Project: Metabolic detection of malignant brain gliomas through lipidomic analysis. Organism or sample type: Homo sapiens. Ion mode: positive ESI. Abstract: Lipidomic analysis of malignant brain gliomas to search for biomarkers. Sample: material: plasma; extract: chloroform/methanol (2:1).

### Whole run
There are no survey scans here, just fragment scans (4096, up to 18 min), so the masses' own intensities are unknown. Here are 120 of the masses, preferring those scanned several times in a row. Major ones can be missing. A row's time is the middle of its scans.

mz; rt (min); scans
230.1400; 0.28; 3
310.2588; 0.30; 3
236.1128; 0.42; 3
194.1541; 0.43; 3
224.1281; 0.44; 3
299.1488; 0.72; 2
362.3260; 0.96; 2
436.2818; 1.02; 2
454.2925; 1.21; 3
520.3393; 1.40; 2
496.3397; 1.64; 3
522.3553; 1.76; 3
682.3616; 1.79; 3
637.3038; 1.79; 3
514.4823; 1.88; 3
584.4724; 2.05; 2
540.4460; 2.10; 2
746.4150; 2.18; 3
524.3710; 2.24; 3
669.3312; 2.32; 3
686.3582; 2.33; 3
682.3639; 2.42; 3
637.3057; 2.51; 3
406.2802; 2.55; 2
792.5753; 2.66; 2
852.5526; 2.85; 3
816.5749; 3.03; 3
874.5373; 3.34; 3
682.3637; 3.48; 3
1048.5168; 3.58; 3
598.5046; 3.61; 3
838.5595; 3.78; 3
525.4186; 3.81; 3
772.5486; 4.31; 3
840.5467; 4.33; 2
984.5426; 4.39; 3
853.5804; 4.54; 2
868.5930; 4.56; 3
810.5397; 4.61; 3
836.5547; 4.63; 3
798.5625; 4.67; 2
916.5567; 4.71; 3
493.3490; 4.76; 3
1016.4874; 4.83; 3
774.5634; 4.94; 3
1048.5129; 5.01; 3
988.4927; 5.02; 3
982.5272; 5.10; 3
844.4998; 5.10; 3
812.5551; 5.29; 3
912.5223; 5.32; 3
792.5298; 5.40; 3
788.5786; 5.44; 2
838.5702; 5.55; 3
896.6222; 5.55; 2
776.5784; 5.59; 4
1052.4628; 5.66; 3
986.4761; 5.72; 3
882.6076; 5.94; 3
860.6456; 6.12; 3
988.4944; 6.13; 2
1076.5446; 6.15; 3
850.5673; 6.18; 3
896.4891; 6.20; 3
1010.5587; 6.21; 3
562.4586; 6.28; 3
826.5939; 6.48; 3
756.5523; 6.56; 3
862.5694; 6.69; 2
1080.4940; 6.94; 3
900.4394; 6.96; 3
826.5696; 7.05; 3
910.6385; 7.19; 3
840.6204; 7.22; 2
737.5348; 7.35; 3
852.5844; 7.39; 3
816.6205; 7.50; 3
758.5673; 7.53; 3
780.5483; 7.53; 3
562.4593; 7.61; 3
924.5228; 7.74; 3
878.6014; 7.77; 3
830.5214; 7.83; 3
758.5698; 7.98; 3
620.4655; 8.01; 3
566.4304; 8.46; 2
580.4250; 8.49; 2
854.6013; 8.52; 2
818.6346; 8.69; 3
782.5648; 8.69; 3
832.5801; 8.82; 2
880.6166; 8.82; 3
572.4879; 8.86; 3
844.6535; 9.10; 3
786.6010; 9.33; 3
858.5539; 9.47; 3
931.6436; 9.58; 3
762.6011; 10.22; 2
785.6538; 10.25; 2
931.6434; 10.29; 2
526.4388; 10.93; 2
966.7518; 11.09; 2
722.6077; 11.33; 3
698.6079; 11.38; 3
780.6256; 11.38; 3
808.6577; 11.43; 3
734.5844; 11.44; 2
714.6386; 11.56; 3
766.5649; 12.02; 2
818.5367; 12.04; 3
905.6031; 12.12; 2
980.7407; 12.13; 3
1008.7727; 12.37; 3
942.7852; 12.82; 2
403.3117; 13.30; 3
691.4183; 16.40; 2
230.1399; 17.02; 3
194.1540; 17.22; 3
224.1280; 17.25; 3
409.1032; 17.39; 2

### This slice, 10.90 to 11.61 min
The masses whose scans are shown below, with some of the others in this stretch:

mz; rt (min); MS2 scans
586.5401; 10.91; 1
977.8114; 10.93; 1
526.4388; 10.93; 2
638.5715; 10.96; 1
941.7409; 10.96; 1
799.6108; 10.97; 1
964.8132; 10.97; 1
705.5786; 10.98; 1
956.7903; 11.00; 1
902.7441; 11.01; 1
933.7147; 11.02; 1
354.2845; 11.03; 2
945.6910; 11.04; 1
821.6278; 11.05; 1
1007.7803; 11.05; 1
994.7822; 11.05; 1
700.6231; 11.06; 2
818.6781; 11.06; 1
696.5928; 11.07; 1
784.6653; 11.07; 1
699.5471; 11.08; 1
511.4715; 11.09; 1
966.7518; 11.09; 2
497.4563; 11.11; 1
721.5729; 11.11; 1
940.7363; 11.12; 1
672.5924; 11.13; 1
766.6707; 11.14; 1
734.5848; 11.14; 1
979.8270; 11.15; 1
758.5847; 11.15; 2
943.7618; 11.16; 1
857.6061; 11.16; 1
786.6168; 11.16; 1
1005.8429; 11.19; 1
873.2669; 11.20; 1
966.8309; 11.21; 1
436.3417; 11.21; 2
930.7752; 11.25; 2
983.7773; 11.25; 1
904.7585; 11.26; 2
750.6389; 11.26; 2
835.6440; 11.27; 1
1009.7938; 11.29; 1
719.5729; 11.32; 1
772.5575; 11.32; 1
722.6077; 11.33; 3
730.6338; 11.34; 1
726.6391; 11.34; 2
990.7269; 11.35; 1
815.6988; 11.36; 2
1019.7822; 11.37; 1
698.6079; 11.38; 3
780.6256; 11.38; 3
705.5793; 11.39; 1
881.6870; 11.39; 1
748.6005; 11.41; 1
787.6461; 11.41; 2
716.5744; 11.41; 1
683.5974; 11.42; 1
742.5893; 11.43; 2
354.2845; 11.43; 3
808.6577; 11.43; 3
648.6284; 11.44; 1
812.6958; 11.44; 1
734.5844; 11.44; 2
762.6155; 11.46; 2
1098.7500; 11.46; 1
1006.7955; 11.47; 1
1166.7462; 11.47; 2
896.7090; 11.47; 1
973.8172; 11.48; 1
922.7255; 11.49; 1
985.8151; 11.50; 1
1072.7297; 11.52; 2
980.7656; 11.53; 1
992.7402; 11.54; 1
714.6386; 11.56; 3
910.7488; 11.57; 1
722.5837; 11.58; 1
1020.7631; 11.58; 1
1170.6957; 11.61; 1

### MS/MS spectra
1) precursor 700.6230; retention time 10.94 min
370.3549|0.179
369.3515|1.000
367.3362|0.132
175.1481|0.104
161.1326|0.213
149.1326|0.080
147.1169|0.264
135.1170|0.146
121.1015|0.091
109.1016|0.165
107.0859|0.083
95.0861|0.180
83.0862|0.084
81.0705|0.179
Ion C45H82NO4+, likely [M+NH4]+ of C45H78O4; structure open. Estimated probability 0.80.
Assigned peaks:
- m/z 369.3515 C27H45+
- m/z 367.3362 C27H43+
- m/z 175.1481 C13H19+
- m/z 161.1326 C12H17+
- m/z 149.1326 C11H17+
- m/z 147.1169 C11H15+
- m/z 135.1170 C10H15+
- m/z 121.1015 C9H13+
- m/z 109.1016 C8H13+
- m/z 107.0859 C8H11+
- m/z 95.0861 C7H11+
- m/z 83.0862 C6H11+
- m/z 81.0705 C6H9+

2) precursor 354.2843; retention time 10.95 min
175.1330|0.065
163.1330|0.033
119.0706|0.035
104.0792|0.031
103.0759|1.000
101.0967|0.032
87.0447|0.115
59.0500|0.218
Ion C17H40NO6+, likely [M+NH4]+ of C17H36O6; structure open. Estimated probability 0.95. Class: Organooxygen compounds.
Assigned peaks:
- m/z 175.1330 C9H19O3+
- m/z 103.0759 C5H11O2+
- m/z 87.0447 C4H7O2+
- m/z 59.0500 C3H7O+
Possible structures for C17H36O6 [M+NH4]+ (probability):
- CCCCOCCOCCOCOCCOCCOCCCC 0.42
- not listed 0.58

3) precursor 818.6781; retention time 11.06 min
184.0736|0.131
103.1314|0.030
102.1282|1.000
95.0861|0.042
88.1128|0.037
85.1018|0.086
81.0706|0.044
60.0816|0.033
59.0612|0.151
By mass alone: 102.1282 C6H16N+, 85.1018 C6H13+, 59.0612 C2H7N2+.

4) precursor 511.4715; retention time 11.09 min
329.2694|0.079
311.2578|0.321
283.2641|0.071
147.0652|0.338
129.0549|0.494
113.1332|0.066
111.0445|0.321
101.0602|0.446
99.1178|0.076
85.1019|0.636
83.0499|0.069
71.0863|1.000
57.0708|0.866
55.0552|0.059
The ion is C32H63O4+. Estimated probability 0.99.
Assigned peaks:
- m/z 329.2694 C19H37O4+
- m/z 311.2578 C19H35O3+
- m/z 283.2641 C18H35O2+
- m/z 147.0652 C6H11O4+
- m/z 129.0549 C6H9O3+
- m/z 113.1332 C8H17+
- m/z 111.0445 C6H7O2+
- m/z 101.0602 C5H9O2+
- m/z 99.1178 C7H15+
- m/z 85.1019 C6H13+
- m/z 83.0499 C5H7O+
- m/z 71.0863 C5H11+
- m/z 57.0708 C4H9+
- m/z 55.0552 C4H7+

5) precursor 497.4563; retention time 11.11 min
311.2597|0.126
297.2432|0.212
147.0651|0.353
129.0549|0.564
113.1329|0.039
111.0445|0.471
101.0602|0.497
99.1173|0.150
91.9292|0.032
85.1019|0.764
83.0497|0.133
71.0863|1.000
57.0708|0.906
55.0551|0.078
The ion is C31H61O4+. Estimated probability 0.99.
Assigned peaks:
- m/z 311.2597 C19H35O3+
- m/z 297.2432 C18H33O3+
- m/z 147.0651 C6H11O4+
- m/z 129.0549 C6H9O3+
- m/z 111.0445 C6H7O2+
- m/z 101.0602 C5H9O2+
- m/z 99.1173 C7H15+
- m/z 85.1019 C6H13+
- m/z 83.0497 C5H7O+
- m/z 71.0863 C5H11+
- m/z 57.0708 C4H9+
- m/z 55.0551 C4H7+

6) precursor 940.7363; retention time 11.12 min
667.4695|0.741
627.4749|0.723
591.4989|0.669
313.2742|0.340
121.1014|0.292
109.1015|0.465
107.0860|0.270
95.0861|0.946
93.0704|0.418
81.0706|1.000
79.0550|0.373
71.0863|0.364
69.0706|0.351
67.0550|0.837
By mass alone: 121.1014 C9H13+, 109.1015 C8H13+, 107.0860 C8H11+, 95.0861 C7H11+, 93.0704 C7H9+, 81.0706 C6H9+, 79.0550 C6H7+, 71.0863 C5H11+, 69.0706 C5H9+, 67.0550 C5H7+.

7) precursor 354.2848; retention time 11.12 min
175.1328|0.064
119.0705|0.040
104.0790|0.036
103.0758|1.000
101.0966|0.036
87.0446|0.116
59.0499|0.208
Ion C17H40NO6+, likely [M+NH4]+ of C17H36O6; structure open. Estimated probability 0.95.
Assigned peaks:
- m/z 175.1328 C9H19O3+
- m/z 103.0758 C5H11O2+
- m/z 87.0446 C4H7O2+
- m/z 59.0499 C3H7O+
Possible structures for C17H36O6 [M+NH4]+ (probability):
- CCCCOCCOCCOCOCCOCCOCCCC 0.42
- not listed 0.58

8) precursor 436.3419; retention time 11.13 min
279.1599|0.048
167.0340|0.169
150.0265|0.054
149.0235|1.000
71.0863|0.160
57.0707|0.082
Ion C26H46NO4+, likely [M+NH4]+ of C26H42O4; structure open. Estimated probability 0.93. Class: Benzene and substituted derivatives.
Assigned peaks:
- m/z 279.1599 C16H23O4+
- m/z 167.0340 C8H7O4+
- m/z 149.0235 C8H5O3+
- m/z 71.0863 C5H11+
- m/z 57.0707 C4H9+
Possible structures for C26H42O4 [M+NH4]+ (probability):
- Dinonyl phthalate, CCCCCCCCCOC(=O)c1ccccc1C(=O)OCCCCCCCCC 0.11
- Octyl decyl phthalate, CCCCCCCCCCOC(=O)c1ccccc1C(=O)OCCCCCCCC 0.05
- 1-O-heptyl 2-O-undecyl benzene-1,2-dicarboxylate, CCCCCCCCCCCOC(=O)c1ccccc1C(=O)OCCCCCCC 0.04
- bis(2-ethylheptyl) benzene-1,2-dicarboxylate, CCCCCC(CC)COC(=O)c1ccccc1C(=O)OCC(CC)CCCCC 0.03
- not listed 0.77

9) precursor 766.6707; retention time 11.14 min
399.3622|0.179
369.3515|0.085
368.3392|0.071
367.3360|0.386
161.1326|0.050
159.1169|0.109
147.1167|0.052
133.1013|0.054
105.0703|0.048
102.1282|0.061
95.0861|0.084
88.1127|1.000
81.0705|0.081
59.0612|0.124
By mass alone: 159.1169 C12H15+, 147.1167 C11H15+, 133.1013 C10H13+, 102.1282 C6H16N+, 95.0861 C7H11+, 88.1127 C5H14N+, 81.0705 C6H9+, 59.0612 C2H7N2+.

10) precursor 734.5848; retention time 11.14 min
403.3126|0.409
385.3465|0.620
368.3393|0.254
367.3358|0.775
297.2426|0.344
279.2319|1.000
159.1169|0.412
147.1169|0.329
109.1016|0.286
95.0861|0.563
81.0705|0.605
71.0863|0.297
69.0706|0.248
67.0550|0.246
By mass alone: 159.1169 C12H15+, 147.1169 C11H15+, 109.1016 C8H13+, 95.0861 C7H11+, 81.0705 C6H9+, 71.0863 C5H11+, 69.0706 C5H9+, 67.0550 C5H7+.

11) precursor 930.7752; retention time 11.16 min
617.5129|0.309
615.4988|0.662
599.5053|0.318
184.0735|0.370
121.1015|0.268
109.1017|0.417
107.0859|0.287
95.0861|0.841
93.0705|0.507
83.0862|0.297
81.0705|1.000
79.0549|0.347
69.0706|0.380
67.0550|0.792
By mass alone: 121.1015 C9H13+, 109.1017 C8H13+, 107.0859 C8H11+, 95.0861 C7H11+, 93.0705 C7H9+, 83.0862 C6H11+, 81.0705 C6H9+, 79.0549 C6H7+, 69.0706 C5H9+, 67.0550 C5H7+.

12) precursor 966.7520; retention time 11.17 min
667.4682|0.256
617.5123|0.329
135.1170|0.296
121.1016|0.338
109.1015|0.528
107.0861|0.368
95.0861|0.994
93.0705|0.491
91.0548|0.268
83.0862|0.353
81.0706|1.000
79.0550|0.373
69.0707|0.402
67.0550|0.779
By mass alone: 135.1170 C10H15+, 121.1016 C9H13+, 109.1015 C8H13+, 107.0861 C8H11+, 95.0861 C7H11+, 93.0705 C7H9+, 91.0548 C7H7+, 83.0862 C6H11+, 81.0706 C6H9+, 79.0550 C6H7+, 69.0707 C5H9+, 67.0550 C5H7+. Commonly read as 91.0548 (benzyl or tropylium), though other structures fit.

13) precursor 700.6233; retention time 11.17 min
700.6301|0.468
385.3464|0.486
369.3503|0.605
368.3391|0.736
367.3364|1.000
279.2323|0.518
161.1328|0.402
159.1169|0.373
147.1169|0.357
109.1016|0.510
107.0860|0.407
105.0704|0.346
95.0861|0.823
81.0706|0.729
Ion C45H82NO4+, likely [M+NH4]+ of C45H78O4; structure open. Estimated probability 0.96. Class: Steroids and steroid derivatives.
Assigned peaks:
- m/z 700.6301 C45H82NO4+ precursor
- m/z 385.3464 C27H45O+
- m/z 369.3503 C27H45+
- m/z 367.3364 C27H43+
- m/z 279.2323 C18H31O2+
- m/z 161.1328 C12H17+
- m/z 159.1169 C12H15+
- m/z 147.1169 C11H15+
- m/z 109.1016 C8H13+
- m/z 107.0860 C8H11+
- m/z 105.0704 C8H9+
- m/z 95.0861 C7H11+
- m/z 81.0706 C6H9+
Possible structures for C45H78O4 [M+NH4]+ (probability):
- CCCCCCCCC1OC1CCCCCCCC(=O)OC1CCC2(C)C3CCC4(C)C(C(C)CCCC(C)C)CCC4C3CC3OC32C1 0.25
- CCCCCCC(O)CC=CCCCCCCCC(=O)OC1CC(O)CC2=CCC3C4CCC(C(C)CCCC(C)C)C4(C)CCC3C21C 0.05
- CCCCCCCCCCCCCC1COC(C(=O)OC2CCC3(C)C(=CCC4C3CCC3(C)C(C(C)CCCC(C)C)CCC43)C2)CO1 0.04
- not listed 0.66

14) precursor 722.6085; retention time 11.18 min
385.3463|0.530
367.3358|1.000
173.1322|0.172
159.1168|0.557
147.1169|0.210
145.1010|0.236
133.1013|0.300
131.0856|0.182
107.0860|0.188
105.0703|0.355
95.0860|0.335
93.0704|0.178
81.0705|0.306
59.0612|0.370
The ion is C45H81NNaO4+. Another ion of the same compound would help confirm this. Estimated probability 0.91.
Assigned peaks:
- m/z 173.1322 C13H17+
- m/z 159.1168 C12H15+
- m/z 147.1169 C11H15+
- m/z 145.1010 C11H13+
- m/z 133.1013 C10H13+
- m/z 131.0856 C10H11+
- m/z 107.0860 C8H11+
- m/z 105.0703 C8H9+
- m/z 95.0860 C7H11+
- m/z 93.0704 C7H9+
- m/z 81.0705 C6H9+

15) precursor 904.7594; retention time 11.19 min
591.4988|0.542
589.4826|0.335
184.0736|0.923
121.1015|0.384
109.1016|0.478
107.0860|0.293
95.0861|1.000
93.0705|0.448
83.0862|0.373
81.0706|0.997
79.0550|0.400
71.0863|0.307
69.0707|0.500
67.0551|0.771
By mass alone: 121.1015 C9H13+, 109.1016 C8H13+, 107.0860 C8H11+, 95.0861 C7H11+, 93.0705 C7H9+, 83.0862 C6H11+, 81.0706 C6H9+, 79.0550 C6H7+, 71.0863 C5H11+, 69.0707 C5H9+, 67.0551 C5H7+.

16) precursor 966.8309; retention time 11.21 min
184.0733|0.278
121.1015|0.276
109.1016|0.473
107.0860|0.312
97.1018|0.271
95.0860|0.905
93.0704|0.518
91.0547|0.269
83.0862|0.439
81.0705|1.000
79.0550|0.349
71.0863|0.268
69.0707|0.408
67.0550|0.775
By mass alone: 121.1015 C9H13+, 109.1016 C8H13+, 107.0860 C8H11+, 97.1018 C7H13+, 95.0860 C7H11+, 93.0704 C7H9+, 91.0547 C7H7+, 83.0862 C6H11+, 81.0705 C6H9+, 79.0550 C6H7+, 71.0863 C5H11+, 69.0707 C5H9+, 67.0550 C5H7+. Commonly read as 91.0547 (benzyl or tropylium), though other structures fit.

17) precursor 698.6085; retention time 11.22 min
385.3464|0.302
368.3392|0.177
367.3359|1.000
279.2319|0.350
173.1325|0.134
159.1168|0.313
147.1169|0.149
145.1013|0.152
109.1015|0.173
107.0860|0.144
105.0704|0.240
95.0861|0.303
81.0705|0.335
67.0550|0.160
Ion C45H80NO4+, likely [M+NH4]+ of C45H76O4; structure open. Estimated probability 0.80. Class: Steroids and steroid derivatives.
Assigned peaks:
- m/z 385.3464 C27H45O+
- m/z 367.3359 C27H43+
- m/z 279.2319 C18H31O2+
- m/z 173.1325 C13H17+
- m/z 159.1168 C12H15+
- m/z 147.1169 C11H15+
- m/z 145.1013 C11H13+
- m/z 109.1015 C8H13+
- m/z 107.0860 C8H11+
- m/z 105.0704 C8H9+
- m/z 95.0861 C7H11+
- m/z 81.0705 C6H9+
- m/z 67.0550 C5H7+

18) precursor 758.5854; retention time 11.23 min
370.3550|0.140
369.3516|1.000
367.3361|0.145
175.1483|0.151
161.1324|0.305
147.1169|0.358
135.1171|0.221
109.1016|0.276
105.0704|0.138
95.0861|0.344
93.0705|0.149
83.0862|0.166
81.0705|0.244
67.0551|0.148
By mass alone: 161.1324 C12H17+, 147.1169 C11H15+, 135.1171 C10H15+, 109.1016 C8H13+, 105.0704 C8H9+, 95.0861 C7H11+, 93.0705 C7H9+, 83.0862 C6H11+, 81.0705 C6H9+, 67.0551 C5H7+.

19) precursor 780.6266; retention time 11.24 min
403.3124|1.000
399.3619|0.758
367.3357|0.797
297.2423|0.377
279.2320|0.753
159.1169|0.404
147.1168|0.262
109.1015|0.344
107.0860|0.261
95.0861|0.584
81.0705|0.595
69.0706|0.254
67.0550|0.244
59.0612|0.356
By mass alone: 159.1169 C12H15+, 147.1168 C11H15+, 109.1015 C8H13+, 107.0860 C8H11+, 95.0861 C7H11+, 81.0705 C6H9+, 69.0706 C5H9+, 67.0550 C5H7+, 59.0612 C2H7N2+.

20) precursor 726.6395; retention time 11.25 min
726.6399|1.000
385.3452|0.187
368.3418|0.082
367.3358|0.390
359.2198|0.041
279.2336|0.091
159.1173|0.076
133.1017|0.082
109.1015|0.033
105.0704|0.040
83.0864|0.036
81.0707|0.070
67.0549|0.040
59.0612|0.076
Tentatively the lipid CE 20:2;O2 (C47H80O4, [M+NH4]+). Estimated probability 0.67.
Assigned peaks:
- m/z 726.6399 C47H84NO4+ precursor
- m/z 385.3452 C27H45O+
- m/z 367.3358 C27H43+
- m/z 279.2336 C18H31O2+
- m/z 159.1173 C12H15+
- m/z 133.1017 C10H13+
- m/z 109.1015 C8H13+
- m/z 105.0704 C8H9+
- m/z 83.0864 C6H11+
- m/z 81.0707 C6H9+
- m/z 67.0549 C5H7+

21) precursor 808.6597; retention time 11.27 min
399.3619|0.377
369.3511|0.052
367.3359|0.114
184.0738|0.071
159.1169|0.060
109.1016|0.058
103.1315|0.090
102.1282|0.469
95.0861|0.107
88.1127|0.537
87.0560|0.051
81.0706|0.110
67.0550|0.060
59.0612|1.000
Tentative composition C48H90NO8+. The call may need more than this one scan. Estimated probability 0.66.
Assigned peaks:
- m/z 399.3619 C28H47O+
- m/z 369.3511 C27H45+
- m/z 367.3359 C27H43+
- m/z 159.1169 C12H15+
- m/z 109.1016 C8H13+
- m/z 102.1282 C6H16N+
- m/z 95.0861 C7H11+
- m/z 88.1127 C5H14N+
- m/z 81.0706 C6H9+
- m/z 67.0550 C5H7+

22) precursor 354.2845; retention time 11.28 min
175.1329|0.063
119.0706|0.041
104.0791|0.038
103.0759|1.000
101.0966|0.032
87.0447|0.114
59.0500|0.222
Ion C17H40NO6+, likely [M+NH4]+ of C17H36O6; structure open. Estimated probability 0.95. Class: Organooxygen compounds.
Assigned peaks:
- m/z 175.1329 C9H19O3+
- m/z 119.0706 C5H11O3+
- m/z 103.0759 C5H11O2+
- m/z 87.0447 C4H7O2+
- m/z 59.0500 C3H7O+
Possible structures for C17H36O6 [M+NH4]+ (probability):
- CCCCOCCOCCOCOCCOCCOCCCC 0.42
- not listed 0.58

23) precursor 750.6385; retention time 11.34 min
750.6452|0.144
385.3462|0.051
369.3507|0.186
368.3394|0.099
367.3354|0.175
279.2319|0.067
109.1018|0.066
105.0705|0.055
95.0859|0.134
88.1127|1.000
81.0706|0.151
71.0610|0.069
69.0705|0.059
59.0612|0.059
Tentative composition C49H84NO4+. Estimated probability 0.50.
Assigned peaks:
- m/z 750.6452 C49H84NO4+ precursor
- m/z 385.3462 C27H45O+
- m/z 369.3507 C27H45+
- m/z 367.3354 C27H43+
- m/z 279.2319 C18H31O2+
- m/z 109.1018 C8H13+
- m/z 105.0705 C8H9+
- m/z 95.0859 C7H11+
- m/z 81.0706 C6H9+
- m/z 69.0705 C5H9+

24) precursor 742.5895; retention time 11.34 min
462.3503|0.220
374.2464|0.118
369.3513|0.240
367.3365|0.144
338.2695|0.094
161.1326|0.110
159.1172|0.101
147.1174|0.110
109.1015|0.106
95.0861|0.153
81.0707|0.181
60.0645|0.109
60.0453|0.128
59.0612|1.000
By mass alone: 161.1326 C12H17+, 159.1172 C12H15+, 147.1174 C11H15+, 109.1015 C8H13+, 95.0861 C7H11+, 81.0707 C6H9+, 60.0453 C2H6NO+, 59.0612 C2H7N2+.

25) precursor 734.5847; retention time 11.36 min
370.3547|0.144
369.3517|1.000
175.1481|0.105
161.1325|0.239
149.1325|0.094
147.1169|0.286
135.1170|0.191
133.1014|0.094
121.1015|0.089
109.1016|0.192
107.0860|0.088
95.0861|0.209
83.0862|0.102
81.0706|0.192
The ion is C42H81NNaO7+. Another ion of the same compound would help confirm this. Estimated probability 0.90.
Assigned peaks:
- m/z 175.1481 C13H19+
- m/z 161.1325 C12H17+
- m/z 149.1325 C11H17+
- m/z 147.1169 C11H15+
- m/z 135.1170 C10H15+
- m/z 133.1014 C10H13+
- m/z 121.1015 C9H13+
- m/z 109.1016 C8H13+
- m/z 107.0860 C8H11+
- m/z 95.0861 C7H11+
- m/z 83.0862 C6H11+
- m/z 81.0706 C6H9+

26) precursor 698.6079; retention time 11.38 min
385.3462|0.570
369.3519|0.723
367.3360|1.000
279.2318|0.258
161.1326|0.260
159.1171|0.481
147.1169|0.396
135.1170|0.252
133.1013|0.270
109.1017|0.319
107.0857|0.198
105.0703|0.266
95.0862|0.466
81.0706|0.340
Ion C45H80NO4+, likely [M+NH4]+ of C45H76O4; structure open. Estimated probability 0.80.
Assigned peaks:
- m/z 385.3462 C27H45O+
- m/z 369.3519 C27H45+
- m/z 367.3360 C27H43+
- m/z 279.2318 C18H31O2+
- m/z 161.1326 C12H17+
- m/z 159.1171 C12H15+
- m/z 147.1169 C11H15+
- m/z 135.1170 C10H15+
- m/z 133.1013 C10H13+
- m/z 109.1017 C8H13+
- m/z 107.0857 C8H11+
- m/z 105.0703 C8H9+
- m/z 95.0862 C7H11+
- m/z 81.0706 C6H9+

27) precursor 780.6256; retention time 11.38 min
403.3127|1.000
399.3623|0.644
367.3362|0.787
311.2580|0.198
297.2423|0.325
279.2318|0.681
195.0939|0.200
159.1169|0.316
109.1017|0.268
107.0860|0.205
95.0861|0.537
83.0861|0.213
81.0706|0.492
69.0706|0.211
By mass alone: 159.1169 C12H15+, 109.1017 C8H13+, 107.0860 C8H11+, 95.0861 C7H11+, 83.0861 C6H11+, 81.0706 C6H9+, 69.0706 C5H9+.

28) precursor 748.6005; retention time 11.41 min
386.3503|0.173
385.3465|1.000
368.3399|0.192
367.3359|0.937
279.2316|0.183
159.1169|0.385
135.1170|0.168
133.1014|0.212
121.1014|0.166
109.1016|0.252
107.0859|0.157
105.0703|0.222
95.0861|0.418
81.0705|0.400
By mass alone: 159.1169 C12H15+, 135.1170 C10H15+, 133.1014 C10H13+, 121.1014 C9H13+, 109.1016 C8H13+, 107.0859 C8H11+, 105.0703 C8H9+, 95.0861 C7H11+, 81.0705 C6H9+.

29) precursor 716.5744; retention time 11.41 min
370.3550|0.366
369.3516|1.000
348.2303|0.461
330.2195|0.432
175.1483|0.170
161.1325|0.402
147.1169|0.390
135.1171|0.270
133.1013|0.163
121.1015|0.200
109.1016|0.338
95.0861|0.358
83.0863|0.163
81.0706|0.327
By mass alone: 161.1325 C12H17+, 147.1169 C11H15+, 135.1171 C10H15+, 133.1013 C10H13+, 121.1015 C9H13+, 109.1016 C8H13+, 95.0861 C7H11+, 83.0863 C6H11+, 81.0706 C6H9+.

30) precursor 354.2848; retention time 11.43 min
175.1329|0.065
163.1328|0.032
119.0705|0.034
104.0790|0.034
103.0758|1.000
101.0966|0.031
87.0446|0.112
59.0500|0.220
Ion C17H40NO6+, likely [M+NH4]+ of C17H36O6; structure open. Estimated probability 0.95. Class: Organooxygen compounds.
Assigned peaks:
- m/z 175.1329 C9H19O3+
- m/z 103.0758 C5H11O2+
- m/z 87.0446 C4H7O2+
- m/z 59.0500 C3H7O+
Possible structures for C17H36O6 [M+NH4]+ (probability):
- CCCCOCCOCCOCOCCOCCOCCCC 0.42
- not listed 0.58

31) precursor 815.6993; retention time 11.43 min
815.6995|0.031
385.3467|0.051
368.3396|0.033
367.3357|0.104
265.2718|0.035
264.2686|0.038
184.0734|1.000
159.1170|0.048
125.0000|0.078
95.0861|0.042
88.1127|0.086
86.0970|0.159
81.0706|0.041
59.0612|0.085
Fragments are those of a sphingomyelin. Mass fits SM 42:1;O2, C47H95N2O6P, as [M+H]+.
Assigned peaks:
- m/z 815.6995 C47H96N2O6P+ precursor
- m/z 385.3467 C27H45O+
- m/z 184.0734 C5H15NO4P+
- m/z 159.1170 C12H15+
- m/z 125.0000 C2H6O4P+
- m/z 95.0861 C7H11+
- m/z 88.1127 C5H14N+
- m/z 86.0970 C5H12N+
- m/z 81.0706 C6H9+
- m/z 59.0612 C2H7N2+

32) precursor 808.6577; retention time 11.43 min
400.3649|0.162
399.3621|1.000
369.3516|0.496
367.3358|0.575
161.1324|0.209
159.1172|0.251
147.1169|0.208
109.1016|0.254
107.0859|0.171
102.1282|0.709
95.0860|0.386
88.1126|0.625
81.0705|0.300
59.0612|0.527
By mass alone: 161.1324 C12H17+, 159.1172 C12H15+, 147.1169 C11H15+, 109.1016 C8H13+, 107.0859 C8H11+, 102.1282 C6H16N+, 95.0860 C7H11+, 88.1126 C5H14N+, 81.0705 C6H9+, 59.0612 C2H7N2+.

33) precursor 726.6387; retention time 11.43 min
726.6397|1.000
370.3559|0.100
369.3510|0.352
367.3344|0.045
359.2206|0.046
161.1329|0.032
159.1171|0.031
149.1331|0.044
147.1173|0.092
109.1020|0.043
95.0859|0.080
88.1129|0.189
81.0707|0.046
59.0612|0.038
The ion is C47H84NO4+. Estimated probability 0.91.
Assigned peaks:
- m/z 726.6397 C47H84NO4+ precursor
- m/z 369.3510 C27H45+
- m/z 367.3344 C27H43+
- m/z 359.2206 C22H31O4+
- m/z 161.1329 C12H17+
- m/z 159.1171 C12H15+
- m/z 149.1331 C11H17+
- m/z 147.1173 C11H15+
- m/z 109.1020 C8H13+
- m/z 95.0859 C7H11+
- m/z 81.0707 C6H9+

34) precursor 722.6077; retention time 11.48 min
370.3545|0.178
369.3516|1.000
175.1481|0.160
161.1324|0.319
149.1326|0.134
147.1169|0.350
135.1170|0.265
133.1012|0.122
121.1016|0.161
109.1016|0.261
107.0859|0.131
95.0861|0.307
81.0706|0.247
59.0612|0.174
Probably CE 20:4;O2, C47H76O4, as [M+NH4]+. Estimated probability 0.88.
Assigned peaks:
- m/z 369.3516 C27H45+
- m/z 175.1481 C13H19+
- m/z 161.1324 C12H17+
- m/z 149.1326 C11H17+
- m/z 147.1169 C11H15+
- m/z 135.1170 C10H15+
- m/z 133.1012 C10H13+
- m/z 121.1016 C9H13+
- m/z 109.1016 C8H13+
- m/z 107.0859 C8H11+
- m/z 95.0861 C7H11+
- m/z 81.0706 C6H9+

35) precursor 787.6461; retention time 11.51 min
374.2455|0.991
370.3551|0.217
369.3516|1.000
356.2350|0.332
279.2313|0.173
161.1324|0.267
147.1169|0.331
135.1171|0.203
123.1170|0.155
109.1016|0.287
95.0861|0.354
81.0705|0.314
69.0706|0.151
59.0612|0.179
By mass alone: 161.1324 C12H17+, 147.1169 C11H15+, 135.1171 C10H15+, 123.1170 C9H15+, 109.1016 C8H13+, 95.0861 C7H11+, 81.0705 C6H9+, 69.0706 C5H9+, 59.0612 C2H7N2+.

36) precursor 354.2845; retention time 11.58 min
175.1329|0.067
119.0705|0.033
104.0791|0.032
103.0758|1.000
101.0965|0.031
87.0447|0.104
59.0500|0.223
Ion C17H40NO6+, likely [M+NH4]+ of C17H36O6; structure open. Estimated probability 0.95. Class: Organooxygen compounds.
Assigned peaks:
- m/z 175.1329 C9H19O3+
- m/z 103.0758 C5H11O2+
- m/z 87.0447 C4H7O2+
- m/z 59.0500 C3H7O+
Possible structures for C17H36O6 [M+NH4]+ (probability):
- CCCCOCCOCCOCOCCOCCOCCCC 0.42
- not listed 0.58

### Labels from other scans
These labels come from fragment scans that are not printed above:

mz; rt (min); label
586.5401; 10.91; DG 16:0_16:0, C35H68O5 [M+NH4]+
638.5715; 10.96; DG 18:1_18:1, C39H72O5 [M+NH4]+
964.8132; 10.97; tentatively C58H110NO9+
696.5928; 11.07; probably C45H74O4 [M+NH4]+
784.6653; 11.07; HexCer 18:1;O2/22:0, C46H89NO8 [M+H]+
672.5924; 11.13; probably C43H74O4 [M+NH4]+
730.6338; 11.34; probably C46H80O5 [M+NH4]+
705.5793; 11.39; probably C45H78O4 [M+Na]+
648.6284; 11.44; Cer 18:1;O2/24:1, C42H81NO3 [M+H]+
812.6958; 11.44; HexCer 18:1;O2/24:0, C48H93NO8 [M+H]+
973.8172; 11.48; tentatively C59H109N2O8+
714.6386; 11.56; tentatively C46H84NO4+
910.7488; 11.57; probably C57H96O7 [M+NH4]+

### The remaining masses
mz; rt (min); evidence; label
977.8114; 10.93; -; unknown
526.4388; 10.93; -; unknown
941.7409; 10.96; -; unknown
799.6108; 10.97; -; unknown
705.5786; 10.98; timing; probably [M+Na]+ of the molecule that gives 700.6231 (C45H78O4)
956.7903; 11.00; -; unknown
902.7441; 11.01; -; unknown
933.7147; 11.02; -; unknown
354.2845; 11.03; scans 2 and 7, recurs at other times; probably C17H36O6 [M+NH4]+ (perhaps background, or a peak's tail)
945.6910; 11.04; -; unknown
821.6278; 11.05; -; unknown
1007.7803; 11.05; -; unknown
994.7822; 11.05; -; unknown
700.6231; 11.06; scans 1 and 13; probably C45H78O4 [M+NH4]+
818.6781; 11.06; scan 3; unknown
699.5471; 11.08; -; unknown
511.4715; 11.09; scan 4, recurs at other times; C32H63O4+ (perhaps background, or a peak's tail)
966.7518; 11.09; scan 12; unknown
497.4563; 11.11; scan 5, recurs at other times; C31H61O4+ (perhaps background, or a peak's tail)
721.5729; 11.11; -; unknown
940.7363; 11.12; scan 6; unknown
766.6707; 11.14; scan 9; unknown
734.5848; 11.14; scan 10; unknown
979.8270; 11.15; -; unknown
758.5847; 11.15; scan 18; unknown
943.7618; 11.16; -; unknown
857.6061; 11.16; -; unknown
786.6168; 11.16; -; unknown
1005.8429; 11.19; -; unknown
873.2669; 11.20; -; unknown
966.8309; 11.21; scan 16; unknown
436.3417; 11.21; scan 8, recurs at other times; probably C26H42O4 [M+NH4]+ (perhaps background, or a peak's tail)
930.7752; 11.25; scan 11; unknown
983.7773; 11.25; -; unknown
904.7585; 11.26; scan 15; unknown
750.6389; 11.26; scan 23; tentatively C49H84NO4+
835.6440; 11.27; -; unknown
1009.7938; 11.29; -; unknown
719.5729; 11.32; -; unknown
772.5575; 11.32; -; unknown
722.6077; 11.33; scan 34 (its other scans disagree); likely CE 20:4;O2, C47H76O4 [M+NH4]+
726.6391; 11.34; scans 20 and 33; tentatively CE 20:2;O2, C47H80O4 [M+NH4]+
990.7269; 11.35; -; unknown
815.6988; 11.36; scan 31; SM 42:1;O2, C47H95N2O6P [M+H]+
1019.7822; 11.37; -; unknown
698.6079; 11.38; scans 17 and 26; probably C45H76O4 [M+NH4]+
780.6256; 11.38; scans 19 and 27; unknown
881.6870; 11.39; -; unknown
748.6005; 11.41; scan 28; unknown
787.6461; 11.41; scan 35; unknown
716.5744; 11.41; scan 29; unknown
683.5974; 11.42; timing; probably [M+H]+ of the molecule that gives 705.5793 (C45H78O4)
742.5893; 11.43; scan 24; unknown
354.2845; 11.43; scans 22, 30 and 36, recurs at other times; probably C17H36O6 [M+NH4]+ (perhaps background, or a peak's tail)
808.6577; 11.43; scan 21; tentatively C48H90NO8+
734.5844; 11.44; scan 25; probably C42H81NNaO7+
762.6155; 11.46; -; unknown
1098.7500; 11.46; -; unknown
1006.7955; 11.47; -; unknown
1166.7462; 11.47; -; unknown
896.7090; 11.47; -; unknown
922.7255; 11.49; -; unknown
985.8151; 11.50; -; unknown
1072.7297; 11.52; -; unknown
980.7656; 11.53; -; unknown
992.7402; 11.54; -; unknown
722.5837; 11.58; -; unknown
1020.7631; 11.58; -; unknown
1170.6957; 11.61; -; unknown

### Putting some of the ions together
- At 11.06 min, 2 masses probably come from one molecule, C45H78O4: 700.6231 [M+NH4]+ and 705.5786 [M+Na]+.
- At 11.39 min, 2 masses probably come from one molecule, C45H78O4: 705.5793 [M+Na]+ and 683.5974 [M+H]+.